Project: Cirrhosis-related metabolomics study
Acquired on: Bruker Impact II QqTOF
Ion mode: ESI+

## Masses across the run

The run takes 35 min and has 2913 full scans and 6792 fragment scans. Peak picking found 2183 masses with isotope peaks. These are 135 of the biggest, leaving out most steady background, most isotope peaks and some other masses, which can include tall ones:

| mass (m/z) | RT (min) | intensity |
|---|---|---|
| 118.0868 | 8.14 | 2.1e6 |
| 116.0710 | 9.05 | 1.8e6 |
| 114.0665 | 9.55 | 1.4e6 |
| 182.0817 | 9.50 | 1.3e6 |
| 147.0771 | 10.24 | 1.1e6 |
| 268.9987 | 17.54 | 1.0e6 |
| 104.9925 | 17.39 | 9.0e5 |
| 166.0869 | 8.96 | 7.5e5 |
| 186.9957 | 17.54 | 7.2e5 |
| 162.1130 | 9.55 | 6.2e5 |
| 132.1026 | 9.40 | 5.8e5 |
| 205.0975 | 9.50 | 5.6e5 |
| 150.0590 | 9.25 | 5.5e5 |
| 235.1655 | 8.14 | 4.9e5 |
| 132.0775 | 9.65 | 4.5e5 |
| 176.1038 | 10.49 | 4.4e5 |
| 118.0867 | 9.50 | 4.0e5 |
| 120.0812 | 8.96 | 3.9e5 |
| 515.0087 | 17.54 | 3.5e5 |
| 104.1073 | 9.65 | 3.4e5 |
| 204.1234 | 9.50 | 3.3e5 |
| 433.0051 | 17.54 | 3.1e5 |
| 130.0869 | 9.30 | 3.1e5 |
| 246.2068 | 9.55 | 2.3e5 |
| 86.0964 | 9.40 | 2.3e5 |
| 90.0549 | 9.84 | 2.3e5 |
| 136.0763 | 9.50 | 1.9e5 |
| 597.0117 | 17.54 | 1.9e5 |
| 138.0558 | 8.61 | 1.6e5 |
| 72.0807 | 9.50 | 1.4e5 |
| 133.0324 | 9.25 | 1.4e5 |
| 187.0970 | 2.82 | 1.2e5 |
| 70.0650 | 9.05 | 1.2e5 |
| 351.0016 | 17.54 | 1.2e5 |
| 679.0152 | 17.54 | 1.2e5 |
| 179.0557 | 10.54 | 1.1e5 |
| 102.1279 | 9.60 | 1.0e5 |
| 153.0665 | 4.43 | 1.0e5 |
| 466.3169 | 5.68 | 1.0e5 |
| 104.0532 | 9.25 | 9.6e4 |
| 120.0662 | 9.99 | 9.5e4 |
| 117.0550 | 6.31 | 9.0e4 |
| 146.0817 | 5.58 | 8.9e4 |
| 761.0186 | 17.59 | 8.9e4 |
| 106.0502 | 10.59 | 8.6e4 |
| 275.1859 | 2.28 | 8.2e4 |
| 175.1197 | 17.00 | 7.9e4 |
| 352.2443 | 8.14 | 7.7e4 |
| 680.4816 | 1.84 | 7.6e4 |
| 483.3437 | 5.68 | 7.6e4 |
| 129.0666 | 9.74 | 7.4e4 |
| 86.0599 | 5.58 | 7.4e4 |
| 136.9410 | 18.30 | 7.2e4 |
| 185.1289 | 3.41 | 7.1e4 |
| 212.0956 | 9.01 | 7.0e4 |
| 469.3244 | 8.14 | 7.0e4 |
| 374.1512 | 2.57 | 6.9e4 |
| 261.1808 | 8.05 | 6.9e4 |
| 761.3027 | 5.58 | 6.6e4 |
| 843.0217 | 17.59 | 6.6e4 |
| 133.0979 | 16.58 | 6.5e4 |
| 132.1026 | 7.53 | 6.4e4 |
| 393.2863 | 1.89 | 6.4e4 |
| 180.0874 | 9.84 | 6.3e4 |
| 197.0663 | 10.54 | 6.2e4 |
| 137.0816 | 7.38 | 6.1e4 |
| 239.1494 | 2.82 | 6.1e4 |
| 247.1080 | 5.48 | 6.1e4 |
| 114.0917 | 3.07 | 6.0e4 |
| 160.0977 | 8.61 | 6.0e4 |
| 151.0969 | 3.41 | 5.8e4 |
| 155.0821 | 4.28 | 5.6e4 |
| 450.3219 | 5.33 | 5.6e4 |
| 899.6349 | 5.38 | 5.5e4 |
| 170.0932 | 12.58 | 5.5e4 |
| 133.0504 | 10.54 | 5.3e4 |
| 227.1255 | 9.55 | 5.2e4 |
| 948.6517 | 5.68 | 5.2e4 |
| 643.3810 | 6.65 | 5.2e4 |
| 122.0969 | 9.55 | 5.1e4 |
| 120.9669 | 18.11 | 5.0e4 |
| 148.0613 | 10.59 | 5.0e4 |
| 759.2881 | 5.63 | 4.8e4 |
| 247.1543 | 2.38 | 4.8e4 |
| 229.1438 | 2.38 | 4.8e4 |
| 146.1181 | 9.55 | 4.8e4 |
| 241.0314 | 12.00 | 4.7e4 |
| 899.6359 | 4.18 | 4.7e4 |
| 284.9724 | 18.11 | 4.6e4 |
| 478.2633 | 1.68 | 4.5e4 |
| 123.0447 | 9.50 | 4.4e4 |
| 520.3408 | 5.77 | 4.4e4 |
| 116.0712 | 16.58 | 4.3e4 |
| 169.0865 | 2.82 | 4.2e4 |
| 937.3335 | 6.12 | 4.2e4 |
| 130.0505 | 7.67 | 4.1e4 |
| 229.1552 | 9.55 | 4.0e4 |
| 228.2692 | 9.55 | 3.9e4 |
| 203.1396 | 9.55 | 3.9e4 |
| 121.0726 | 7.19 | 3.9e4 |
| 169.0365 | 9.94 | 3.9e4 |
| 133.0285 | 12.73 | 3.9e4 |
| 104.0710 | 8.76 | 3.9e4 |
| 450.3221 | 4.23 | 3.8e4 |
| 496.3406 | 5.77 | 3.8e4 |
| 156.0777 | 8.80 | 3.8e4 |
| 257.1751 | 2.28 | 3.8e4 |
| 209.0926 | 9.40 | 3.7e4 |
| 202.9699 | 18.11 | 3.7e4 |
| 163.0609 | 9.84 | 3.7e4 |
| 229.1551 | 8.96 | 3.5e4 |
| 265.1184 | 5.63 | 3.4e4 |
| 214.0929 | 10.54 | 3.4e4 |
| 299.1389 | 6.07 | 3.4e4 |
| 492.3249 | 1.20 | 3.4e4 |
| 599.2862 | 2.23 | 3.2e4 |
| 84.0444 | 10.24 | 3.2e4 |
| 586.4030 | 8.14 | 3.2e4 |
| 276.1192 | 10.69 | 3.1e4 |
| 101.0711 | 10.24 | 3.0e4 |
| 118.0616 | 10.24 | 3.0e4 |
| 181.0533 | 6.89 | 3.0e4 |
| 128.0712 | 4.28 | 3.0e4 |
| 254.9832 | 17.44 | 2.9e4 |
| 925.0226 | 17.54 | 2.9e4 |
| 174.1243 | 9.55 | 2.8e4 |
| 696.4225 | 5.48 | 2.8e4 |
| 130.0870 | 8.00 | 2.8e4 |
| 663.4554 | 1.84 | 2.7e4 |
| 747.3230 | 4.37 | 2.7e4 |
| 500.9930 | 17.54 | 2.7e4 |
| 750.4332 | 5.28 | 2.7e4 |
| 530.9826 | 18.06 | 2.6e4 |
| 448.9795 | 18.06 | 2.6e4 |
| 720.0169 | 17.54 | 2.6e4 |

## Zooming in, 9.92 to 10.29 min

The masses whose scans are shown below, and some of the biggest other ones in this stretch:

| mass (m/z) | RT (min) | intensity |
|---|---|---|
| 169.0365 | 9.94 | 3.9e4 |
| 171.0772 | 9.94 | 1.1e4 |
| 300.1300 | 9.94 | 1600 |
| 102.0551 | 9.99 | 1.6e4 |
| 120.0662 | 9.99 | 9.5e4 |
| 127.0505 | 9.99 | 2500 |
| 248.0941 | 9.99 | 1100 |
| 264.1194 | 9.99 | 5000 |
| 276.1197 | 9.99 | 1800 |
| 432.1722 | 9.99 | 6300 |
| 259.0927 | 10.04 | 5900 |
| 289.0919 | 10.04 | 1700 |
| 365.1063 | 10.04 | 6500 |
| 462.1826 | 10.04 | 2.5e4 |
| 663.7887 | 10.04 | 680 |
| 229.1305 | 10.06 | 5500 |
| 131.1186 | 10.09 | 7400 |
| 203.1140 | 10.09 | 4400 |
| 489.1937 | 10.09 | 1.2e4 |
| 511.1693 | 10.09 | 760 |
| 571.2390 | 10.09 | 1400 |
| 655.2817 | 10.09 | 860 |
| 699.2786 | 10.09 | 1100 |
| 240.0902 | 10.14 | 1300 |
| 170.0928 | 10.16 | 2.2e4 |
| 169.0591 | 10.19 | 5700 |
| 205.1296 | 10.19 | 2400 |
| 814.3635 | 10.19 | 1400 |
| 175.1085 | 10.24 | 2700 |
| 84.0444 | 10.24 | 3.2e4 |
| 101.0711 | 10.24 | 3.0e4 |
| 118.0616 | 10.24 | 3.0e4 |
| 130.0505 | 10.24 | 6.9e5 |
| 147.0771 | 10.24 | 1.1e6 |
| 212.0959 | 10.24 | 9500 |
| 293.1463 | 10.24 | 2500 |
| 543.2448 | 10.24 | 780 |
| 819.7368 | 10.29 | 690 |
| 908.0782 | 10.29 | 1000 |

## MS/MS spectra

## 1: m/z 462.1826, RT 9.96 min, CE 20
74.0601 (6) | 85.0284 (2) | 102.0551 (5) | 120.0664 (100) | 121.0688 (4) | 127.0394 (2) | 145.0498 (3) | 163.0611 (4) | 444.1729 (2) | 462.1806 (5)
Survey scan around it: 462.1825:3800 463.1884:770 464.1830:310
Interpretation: Candidate ion formulas, none certain: C16H32NO14+, score 0.65; C20H32NO9S+, score 0.29. If C16H32NO14+: assigned ions: 163.0611 C6H11O5+, 120.0664 C4H10NO3+, 102.0551 C4H8NO2+, 74.0601 C3H8NO+.

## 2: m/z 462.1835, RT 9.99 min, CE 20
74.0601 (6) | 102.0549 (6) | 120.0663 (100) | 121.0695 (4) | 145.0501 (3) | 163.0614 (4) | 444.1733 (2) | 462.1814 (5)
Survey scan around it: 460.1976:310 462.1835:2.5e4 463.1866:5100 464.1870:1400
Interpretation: Candidate ion formulas, none certain: C16H32NO14+, score 0.73; C20H32NO9S+, score 0.21. If C16H32NO14+: peaks explained: 120.0663 C4H10NO3+, 102.0549 C4H8NO2+, 74.0601 C3H8NO+.

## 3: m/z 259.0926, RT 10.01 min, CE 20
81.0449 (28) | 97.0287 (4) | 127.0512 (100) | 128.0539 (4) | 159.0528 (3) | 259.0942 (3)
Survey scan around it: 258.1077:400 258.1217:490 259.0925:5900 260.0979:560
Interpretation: Likely formula C10H14N2O6 ([M+H]+, ion C10H15N2O6+).
Candidates for C10H14N2O6 [M+H]+, with the chance of each:
- Imidazoleacetic acid riboside, O=C(O)Cc1cn(C2OC(CO)C(O)C2O)cn1 (0.35)
- O=C(O)Cc1cncn1C1OC(CO)C(O)C1O (0.05)
- none of these (0.60)
Peaks:
- m/z 81.0449 C4H5N2+
- m/z 127.0512 C5H7N2O2+
- m/z 259.0942 C10H15N2O6+ precursor

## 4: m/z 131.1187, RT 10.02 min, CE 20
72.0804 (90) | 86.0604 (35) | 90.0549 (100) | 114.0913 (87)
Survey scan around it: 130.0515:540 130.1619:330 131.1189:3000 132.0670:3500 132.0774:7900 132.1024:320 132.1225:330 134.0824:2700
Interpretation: Likely formula C6H14N2O ([M+H]+, ion C6H15N2O+).
Candidates for C6H14N2O [M+H]+, with the chance of each:
- N-acetylputrescine, CC(=O)NCCCCN (0.38)
- 1-(4-aminobutylamino)ethenol, C=C(O)NCCCCN (0.08)
- N-(2-aminoethyl)-N-ethylacetamide, CCN(CCN)C(C)=O (0.07)
- none of these (0.47)
Peaks:
- m/z 72.0804 C4H10N+ (C2H5NO lost)
- m/z 86.0604 C4H8NO+ (C2H7N lost)
- m/z 114.0913 C6H12NO+ (NH3 lost)

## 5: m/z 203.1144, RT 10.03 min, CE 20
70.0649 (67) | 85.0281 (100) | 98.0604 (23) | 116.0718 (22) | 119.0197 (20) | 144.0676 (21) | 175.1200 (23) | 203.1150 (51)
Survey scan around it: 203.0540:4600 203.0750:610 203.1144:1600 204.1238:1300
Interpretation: Ion formula probably C7H15N4O3+. Class: Carboxylic acids and derivatives. The spectrum may be mixed.
Peaks:
- m/z 70.0649 C4H8N+
- m/z 85.0281 C4H5O2+
- m/z 98.0604 C5H8NO+
- m/z 116.0718 C5H10NO2+ (C2H5N3O lost)
- m/z 175.1200 C6H15N4O2+ (CO lost)
- m/z 203.1150 C7H15N4O3+ precursor

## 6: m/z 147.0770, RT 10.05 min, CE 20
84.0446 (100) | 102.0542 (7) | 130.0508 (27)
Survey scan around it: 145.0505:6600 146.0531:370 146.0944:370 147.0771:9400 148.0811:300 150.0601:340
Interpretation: Glutamine, NC(=O)CCC(N)C(=O)O; C5H10N2O3, [M+H]+. No standard was run. Class: Carboxylic acids and derivatives.
Candidates for C5H10N2O3 [M+H]+, with the chance of each:
- Glutamine, NC(=O)CCC(N)C(=O)O (0.91)
- none of these (0.09)
Peaks:
- m/z 84.0446 C4H6NO+ (CH5NO2 lost)
- m/z 102.0542 C4H8NO2+ (CH3NO lost)
- m/z 130.0508 C5H8NO3+ (NH3 lost)

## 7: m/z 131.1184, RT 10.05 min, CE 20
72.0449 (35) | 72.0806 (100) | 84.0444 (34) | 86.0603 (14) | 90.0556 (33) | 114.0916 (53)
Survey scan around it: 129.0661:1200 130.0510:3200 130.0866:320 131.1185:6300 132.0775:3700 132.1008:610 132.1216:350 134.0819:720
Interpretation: Tentatively N-acetylputrescine, CC(=O)NCCCCN (C6H14N2O, [M+H]+).
Candidates for C6H14N2O [M+H]+, with the chance of each:
- N-acetylputrescine, CC(=O)NCCCCN (0.59)
- none of these (0.41)
Peaks:
- m/z 72.0449 C3H6NO+ (C3H9N lost)
- m/z 72.0806 C4H10N+ (C2H5NO lost)
- m/z 86.0603 C4H8NO+ (C2H7N lost)
- m/z 114.0916 C6H12NO+ (NH3 lost)

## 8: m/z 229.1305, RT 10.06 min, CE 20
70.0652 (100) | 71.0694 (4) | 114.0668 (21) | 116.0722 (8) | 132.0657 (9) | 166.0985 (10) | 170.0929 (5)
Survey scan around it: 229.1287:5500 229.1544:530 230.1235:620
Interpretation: Likely CC1NC(=NCCCC(N)C(=O)O)N=C1O (C9H16N4O3, [M+H]+). Class: Carboxylic acids and derivatives.
Candidates for C9H16N4O3 [M+H]+, with the chance of each:
- CC1NC(=NCCCC(N)C(=O)O)N=C1O (0.87)
- none of these (0.13)
Peaks:
- m/z 70.0652 C4H8N+
- m/z 114.0668 C4H8N3O+ from *N=C1N=C(O)C(C)N1
- m/z 116.0722 C5H10NO2+ from *CCCC(N)C(=O)O
- m/z 132.0657 C5H10NO3+ (C4H7N3 lost)
- m/z 166.0985 C8H12N3O+ (CH5NO2 lost)
- m/z 170.0929 C7H12N3O2+ (C2H5NO lost)

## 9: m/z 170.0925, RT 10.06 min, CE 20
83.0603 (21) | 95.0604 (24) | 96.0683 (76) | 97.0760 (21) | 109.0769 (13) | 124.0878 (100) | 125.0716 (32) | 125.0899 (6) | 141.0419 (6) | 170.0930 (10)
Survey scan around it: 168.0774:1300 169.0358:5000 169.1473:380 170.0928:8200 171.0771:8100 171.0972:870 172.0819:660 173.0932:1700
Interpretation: Tentatively 3-methylhistidine, Cn1cncc1CC(N)C(=O)O (C7H11N3O2, [M+H]+). Class: Carboxylic acids and derivatives.
Candidates for C7H11N3O2 [M+H]+, with the chance of each:
- 3-methylhistidine, Cn1cncc1CC(N)C(=O)O (0.57)
- 1-Methyl-L-histidine, Cn1cnc(CC(N)C(=O)O)c1 (0.19)
- none of these (0.24)
Peaks:
- m/z 83.0603 C4H7N2+ (C3H5NO2 lost)
- m/z 95.0604 C5H7N2+ (C2H5NO2 lost)
- m/z 97.0760 C5H9N2+ (C2H3NO2 lost)
- m/z 109.0769 C6H9N2+ (CH3NO2 lost)
- m/z 124.0878 C6H10N3+ (CH2O2 lost)
- m/z 125.0716 C6H9N2O+ (CH3NO lost)
- m/z 170.0930 C7H12N3O2+ precursor

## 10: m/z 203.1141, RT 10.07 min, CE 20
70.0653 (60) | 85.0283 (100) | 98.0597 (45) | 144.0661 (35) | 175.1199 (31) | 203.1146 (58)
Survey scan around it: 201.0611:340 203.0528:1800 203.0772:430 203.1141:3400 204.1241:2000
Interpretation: Ion formula probably C7H15N4O3+. Class: Carboxylic acids and derivatives.
Peaks:
- m/z 70.0653 C4H8N+
- m/z 85.0283 C4H5O2+
- m/z 98.0597 C5H8NO+
- m/z 144.0661 C6H10NO3+ (CH5N3 lost)
- m/z 175.1199 C6H15N4O2+ (CO lost)
- m/z 203.1146 C7H15N4O3+ precursor

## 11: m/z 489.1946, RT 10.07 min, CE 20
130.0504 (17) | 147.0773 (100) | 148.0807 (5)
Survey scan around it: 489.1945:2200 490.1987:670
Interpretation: Ion formula probably C20H34NaO12+. The call may need more than this one scan.
Peaks:
- m/z 147.0773 C8H12NaO+

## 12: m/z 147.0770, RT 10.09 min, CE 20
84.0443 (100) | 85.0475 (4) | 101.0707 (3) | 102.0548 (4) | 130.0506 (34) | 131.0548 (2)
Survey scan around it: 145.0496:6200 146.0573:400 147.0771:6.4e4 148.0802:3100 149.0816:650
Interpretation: Neutral formula C5H10N2O3 ([M+H]+); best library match Glutamine, SMILES N=C(O)CCC(N)C(=O)O. Isomers are not excluded. Class: Carboxylic acids and derivatives.
Peaks:
- m/z 84.0443 C4H6NO+ (CH5NO2 lost)
- m/z 101.0707 C4H9N2O+ (CH2O2 lost)
- m/z 102.0548 C4H8NO2+ (CH3NO lost)
- m/z 130.0506 C5H8NO3+ (NH3 lost)

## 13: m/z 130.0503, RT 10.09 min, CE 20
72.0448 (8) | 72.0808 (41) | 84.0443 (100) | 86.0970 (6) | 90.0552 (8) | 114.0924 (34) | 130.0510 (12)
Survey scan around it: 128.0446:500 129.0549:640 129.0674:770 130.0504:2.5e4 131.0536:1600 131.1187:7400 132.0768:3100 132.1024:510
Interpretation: Elutes with scan 6, and together they fit one molecule, C5H10N2O3, as [M+H]+ there and [M+H-NH3]+ here. That would make the ion C5H8NO3+.
Peaks:
- m/z 72.0448 C3H6NO+ (C2H2O2 lost)
- m/z 84.0443 C4H6NO+ (CH2O2 lost)
- m/z 130.0510 C5H8NO3+ precursor

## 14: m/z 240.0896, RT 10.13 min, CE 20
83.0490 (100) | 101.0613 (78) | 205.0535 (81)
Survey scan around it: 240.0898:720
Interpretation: Ion formula probably C8H18NO5S+.
Peaks:
- m/z 83.0490 C5H7O+
- m/z 101.0613 C5H9O2+
- m/z 205.0535 C8H13O4S+ (H2O + NH3 lost)

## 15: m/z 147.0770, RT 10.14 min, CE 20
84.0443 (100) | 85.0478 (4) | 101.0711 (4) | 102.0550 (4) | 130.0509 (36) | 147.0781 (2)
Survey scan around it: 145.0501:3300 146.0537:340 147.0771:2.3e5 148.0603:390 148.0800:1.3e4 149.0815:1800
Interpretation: Glutamine, NC(=O)CCC(N)C(=O)O; C5H10N2O3, [M+H]+. No standard was run. Class: Carboxylic acids and derivatives.
Candidates for C5H10N2O3 [M+H]+, with the chance of each:
- Glutamine, NC(=O)CCC(N)C(=O)O (0.91)
- none of these (0.09)
Peaks:
- m/z 84.0443 C4H6NO+ (CH5NO2 lost)
- m/z 130.0509 C5H8NO3+ (NH3 lost)
- m/z 147.0781 C5H11N2O3+ precursor

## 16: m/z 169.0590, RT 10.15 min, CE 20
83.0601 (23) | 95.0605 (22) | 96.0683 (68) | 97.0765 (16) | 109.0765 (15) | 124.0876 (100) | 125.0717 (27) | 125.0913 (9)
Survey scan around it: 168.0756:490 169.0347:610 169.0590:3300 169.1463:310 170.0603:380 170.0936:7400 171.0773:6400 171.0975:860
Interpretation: Ion formula C5H10N2NaO3+; adduct and structure open. This ion alone may not settle the call.

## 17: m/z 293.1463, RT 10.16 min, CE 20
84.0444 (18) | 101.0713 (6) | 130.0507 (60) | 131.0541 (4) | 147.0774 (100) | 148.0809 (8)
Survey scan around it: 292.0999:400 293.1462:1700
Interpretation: Elutes with scan 6, and together they fit one molecule, C5H10N2O3, as [M+H]+ there and [2M+H]+ here. That would make the ion C10H21N4O6+.
Peaks:
- m/z 84.0444 C4H6NO+
- m/z 101.0713 C4H9N2O+
- m/z 130.0507 C5H8NO3+
- m/z 147.0774 C5H11N2O3+

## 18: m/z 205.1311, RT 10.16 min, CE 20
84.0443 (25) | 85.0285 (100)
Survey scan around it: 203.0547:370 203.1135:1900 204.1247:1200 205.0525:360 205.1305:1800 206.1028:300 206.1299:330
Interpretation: Ion formula probably C7H17N4O3+. A better scan would help confirm this.
Peaks:
- m/z 84.0443 C4H6NO+
- m/z 85.0285 C4H5O2+

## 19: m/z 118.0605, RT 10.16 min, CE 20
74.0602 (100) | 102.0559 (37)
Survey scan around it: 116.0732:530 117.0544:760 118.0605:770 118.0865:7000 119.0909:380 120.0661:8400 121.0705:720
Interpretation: Ion formula probably C3H8N3O2+. The spectrum may be mixed.

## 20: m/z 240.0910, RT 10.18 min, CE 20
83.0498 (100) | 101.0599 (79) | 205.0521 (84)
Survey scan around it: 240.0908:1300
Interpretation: Ion formula probably C8H18NO5S+.
Peaks:
- m/z 83.0498 C5H7O+
- m/z 101.0599 C5H9O2+
- m/z 205.0521 C8H13O4S+ (H2O + NH3 lost)

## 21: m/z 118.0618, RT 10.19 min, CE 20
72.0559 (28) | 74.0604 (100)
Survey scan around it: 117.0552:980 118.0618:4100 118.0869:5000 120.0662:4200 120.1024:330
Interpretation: Likely formula C3H7N3O2 ([M+H]+, ion C3H8N3O2+). The spectrum may be mixed.

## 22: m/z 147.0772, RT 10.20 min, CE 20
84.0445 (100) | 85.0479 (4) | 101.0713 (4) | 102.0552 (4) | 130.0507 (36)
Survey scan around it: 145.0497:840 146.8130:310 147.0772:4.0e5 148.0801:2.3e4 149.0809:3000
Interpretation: Appears at about the same time as scan 16, and the two masses fit one molecule, C5H10N2O3, as [M+Na]+ there and [M+H]+ here. Neutral formula C5H10N2O3 ([M+H]+); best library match Glutamine, SMILES N=C(O)CCC(N)C(=O)O. (Carboxylic acids and derivatives).
Peaks:
- m/z 84.0445 C4H6NO+ (CH5NO2 lost)
- m/z 101.0713 C4H9N2O+ (CH2O2 lost)
- m/z 102.0552 C4H8NO2+ (CH3NO lost)
- m/z 130.0507 C5H8NO3+ (NH3 lost)

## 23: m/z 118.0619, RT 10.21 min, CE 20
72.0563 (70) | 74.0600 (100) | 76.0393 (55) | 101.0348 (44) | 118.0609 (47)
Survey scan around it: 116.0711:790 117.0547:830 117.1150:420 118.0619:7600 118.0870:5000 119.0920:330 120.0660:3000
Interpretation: Likely formula C3H7N3O2 ([M+H]+, ion C3H8N3O2+). Class: Carboxylic acids and derivatives.
Peaks:
- m/z 76.0393 C2H6NO2+ (CH2N2 lost)
- m/z 101.0348 C3H5N2O2+ (NH3 lost)
- m/z 118.0609 C3H8N3O2+ precursor

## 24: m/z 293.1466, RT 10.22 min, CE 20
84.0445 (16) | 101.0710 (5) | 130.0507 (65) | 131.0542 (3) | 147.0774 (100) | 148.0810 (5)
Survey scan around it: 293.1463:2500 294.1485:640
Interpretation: Appears at about the same time as scan 6, and the two masses fit one molecule, C5H10N2O3, as [M+H]+ there and [2M+H]+ here. That would make the ion C10H21N4O6+.
Peaks:
- m/z 84.0445 C4H6NO+
- m/z 101.0710 C4H9N2O+
- m/z 130.0507 C5H8NO3+
- m/z 147.0774 C5H11N2O3+

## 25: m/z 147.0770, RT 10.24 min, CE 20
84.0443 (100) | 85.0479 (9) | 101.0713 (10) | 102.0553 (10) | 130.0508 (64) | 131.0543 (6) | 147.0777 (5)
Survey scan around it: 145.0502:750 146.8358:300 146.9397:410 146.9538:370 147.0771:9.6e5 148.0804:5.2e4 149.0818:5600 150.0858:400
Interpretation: Comes out with scan 16, and the two masses fit one molecule, C5H10N2O3, as [M+Na]+ there and [M+H]+ here. Glutamine, NC(=O)CCC(N)C(=O)O; C5H10N2O3, [M+H]+. No standard was run. Class: Carboxylic acids and derivatives.
Candidates for C5H10N2O3 [M+H]+, with the chance of each:
- Glutamine, NC(=O)CCC(N)C(=O)O (0.91)
- none of these (0.09)
Peaks:
- m/z 84.0443 C4H6NO+ (CH5NO2 lost)
- m/z 101.0713 C4H9N2O+ (CH2O2 lost)
- m/z 102.0553 C4H8NO2+ (CH3NO lost)
- m/z 130.0508 C5H8NO3+ (NH3 lost)
- m/z 147.0777 C5H11N2O3+ precursor

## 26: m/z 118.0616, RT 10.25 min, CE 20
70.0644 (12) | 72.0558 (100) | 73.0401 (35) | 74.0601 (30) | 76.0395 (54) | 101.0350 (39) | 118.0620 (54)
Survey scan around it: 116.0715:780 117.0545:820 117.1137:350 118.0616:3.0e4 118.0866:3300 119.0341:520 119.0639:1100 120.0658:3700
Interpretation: Likely formula C3H7N3O2 ([M+H]+, ion C3H8N3O2+). Class: Carboxylic acids and derivatives.
Peaks:
- m/z 73.0401 C2H5N2O+ (CH3NO lost)
- m/z 76.0395 C2H6NO2+ (CH2N2 lost)
- m/z 101.0350 C3H5N2O2+ (NH3 lost)
- m/z 118.0620 C3H8N3O2+ precursor

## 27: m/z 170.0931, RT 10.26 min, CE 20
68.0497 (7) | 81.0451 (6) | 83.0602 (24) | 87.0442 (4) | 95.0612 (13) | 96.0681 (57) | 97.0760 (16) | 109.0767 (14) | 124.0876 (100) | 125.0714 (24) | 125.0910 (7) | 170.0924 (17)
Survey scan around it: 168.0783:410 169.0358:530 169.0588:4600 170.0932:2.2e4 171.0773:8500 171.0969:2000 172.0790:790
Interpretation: Putatively 1-Methyl-L-histidine (C7H11N3O2, [M+H]+): Cn1cnc(CC(N)C(=O)O)c1 The spectrum does not separate it from 3-methylhistidine (Cn1cncc1CC(N)C(=O)O). Class: Carboxylic acids and derivatives.
Peaks:
- m/z 68.0497 C4H6N+
- m/z 81.0451 C4H5N2+ (C3H7NO2 lost)
- m/z 83.0602 C4H7N2+ (C3H5NO2 lost)
- m/z 95.0612 C5H7N2+ (C2H5NO2 lost)
- m/z 97.0760 C5H9N2+ (C2H3NO2 lost)
- m/z 109.0767 C6H9N2+ (CH3NO2 lost)
- m/z 124.0876 C6H10N3+ (CH2O2 lost)
- m/z 125.0714 C6H9N2O+ (CH3NO lost)
- m/z 170.0924 C7H12N3O2+ precursor

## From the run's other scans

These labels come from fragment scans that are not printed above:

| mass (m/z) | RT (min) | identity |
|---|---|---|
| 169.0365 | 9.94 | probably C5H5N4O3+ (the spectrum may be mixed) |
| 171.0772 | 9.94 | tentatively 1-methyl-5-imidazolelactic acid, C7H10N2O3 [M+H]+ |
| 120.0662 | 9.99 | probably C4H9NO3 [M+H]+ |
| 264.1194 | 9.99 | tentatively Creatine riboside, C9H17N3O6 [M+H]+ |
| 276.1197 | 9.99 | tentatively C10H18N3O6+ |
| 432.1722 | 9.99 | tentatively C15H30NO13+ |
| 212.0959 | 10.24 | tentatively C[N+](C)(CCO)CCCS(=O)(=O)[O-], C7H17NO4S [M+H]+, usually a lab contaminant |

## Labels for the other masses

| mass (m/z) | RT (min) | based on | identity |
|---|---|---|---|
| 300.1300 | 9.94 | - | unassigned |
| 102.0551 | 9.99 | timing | probably [M+H-H2O]+ of the molecule that gives 120.0662 (C4H9NO3) |
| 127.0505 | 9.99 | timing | probably an in-source fragment of the molecule that gives 259.0927 (C10H14N2O6) |
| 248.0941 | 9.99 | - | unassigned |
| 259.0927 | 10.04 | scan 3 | probably C10H14N2O6 [M+H]+ |
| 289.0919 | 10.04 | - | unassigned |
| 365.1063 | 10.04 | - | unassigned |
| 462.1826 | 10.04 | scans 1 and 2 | unassigned |
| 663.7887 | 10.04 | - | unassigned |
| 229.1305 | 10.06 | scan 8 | likely CC1NC(=NCCCC(N)C(=O)O)N=C1O, C9H16N4O3 [M+H]+ |
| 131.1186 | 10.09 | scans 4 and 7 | tentatively N-acetylputrescine, C6H14N2O [M+H]+ |
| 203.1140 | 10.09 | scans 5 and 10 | tentatively C7H15N4O3+ (the spectrum may be mixed) |
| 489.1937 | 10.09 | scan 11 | tentatively C20H34NaO12+ |
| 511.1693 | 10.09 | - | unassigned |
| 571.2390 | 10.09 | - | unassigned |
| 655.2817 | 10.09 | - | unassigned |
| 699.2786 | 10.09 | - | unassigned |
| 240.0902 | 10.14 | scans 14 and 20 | tentatively C8H18NO5S+ |
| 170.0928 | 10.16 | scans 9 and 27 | putatively 1-Methyl-L-histidine or an isomer, C7H11N3O2 [M+H]+ |
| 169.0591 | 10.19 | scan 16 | probably C5H10N2NaO3+ |
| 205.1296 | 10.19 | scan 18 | tentatively C7H17N4O3+ |
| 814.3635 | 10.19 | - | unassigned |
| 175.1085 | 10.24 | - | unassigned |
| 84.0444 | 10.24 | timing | probably an in-source fragment of the molecule that gives 147.0771 (Glutamine) |
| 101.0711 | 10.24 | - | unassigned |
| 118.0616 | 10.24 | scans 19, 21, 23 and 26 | probably C3H7N3O2 [M+H]+ (the spectrum may be mixed) |
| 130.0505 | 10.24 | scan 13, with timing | probably [M+H-NH3]+ of the molecule that gives 147.0771 (Glutamine) |
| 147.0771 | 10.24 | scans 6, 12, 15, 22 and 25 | Glutamine, C5H10N2O3 [M+H]+ |
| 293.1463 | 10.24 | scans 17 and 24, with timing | probably [2M+H]+ of the molecule that gives 147.0771 (Glutamine) |
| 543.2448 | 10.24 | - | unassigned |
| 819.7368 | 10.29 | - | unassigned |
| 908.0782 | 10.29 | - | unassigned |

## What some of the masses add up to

- At 9.99 min, 2 masses probably come from one molecule, C4H9NO3: 120.0662 [M+H]+ and 102.0551 [M+H-H2O]+.
- At 10.04 min, 2 masses probably come from one molecule, C10H14N2O6: 259.0927 [M+H]+ and 127.0505 fragment.
- At 10.24 min, 4 masses probably come from one molecule, Glutamine (C5H10N2O3): 147.0771 [M+H]+, 293.1463 [2M+H]+, 130.0505 [M+H-NH3]+ and 84.0444 fragment.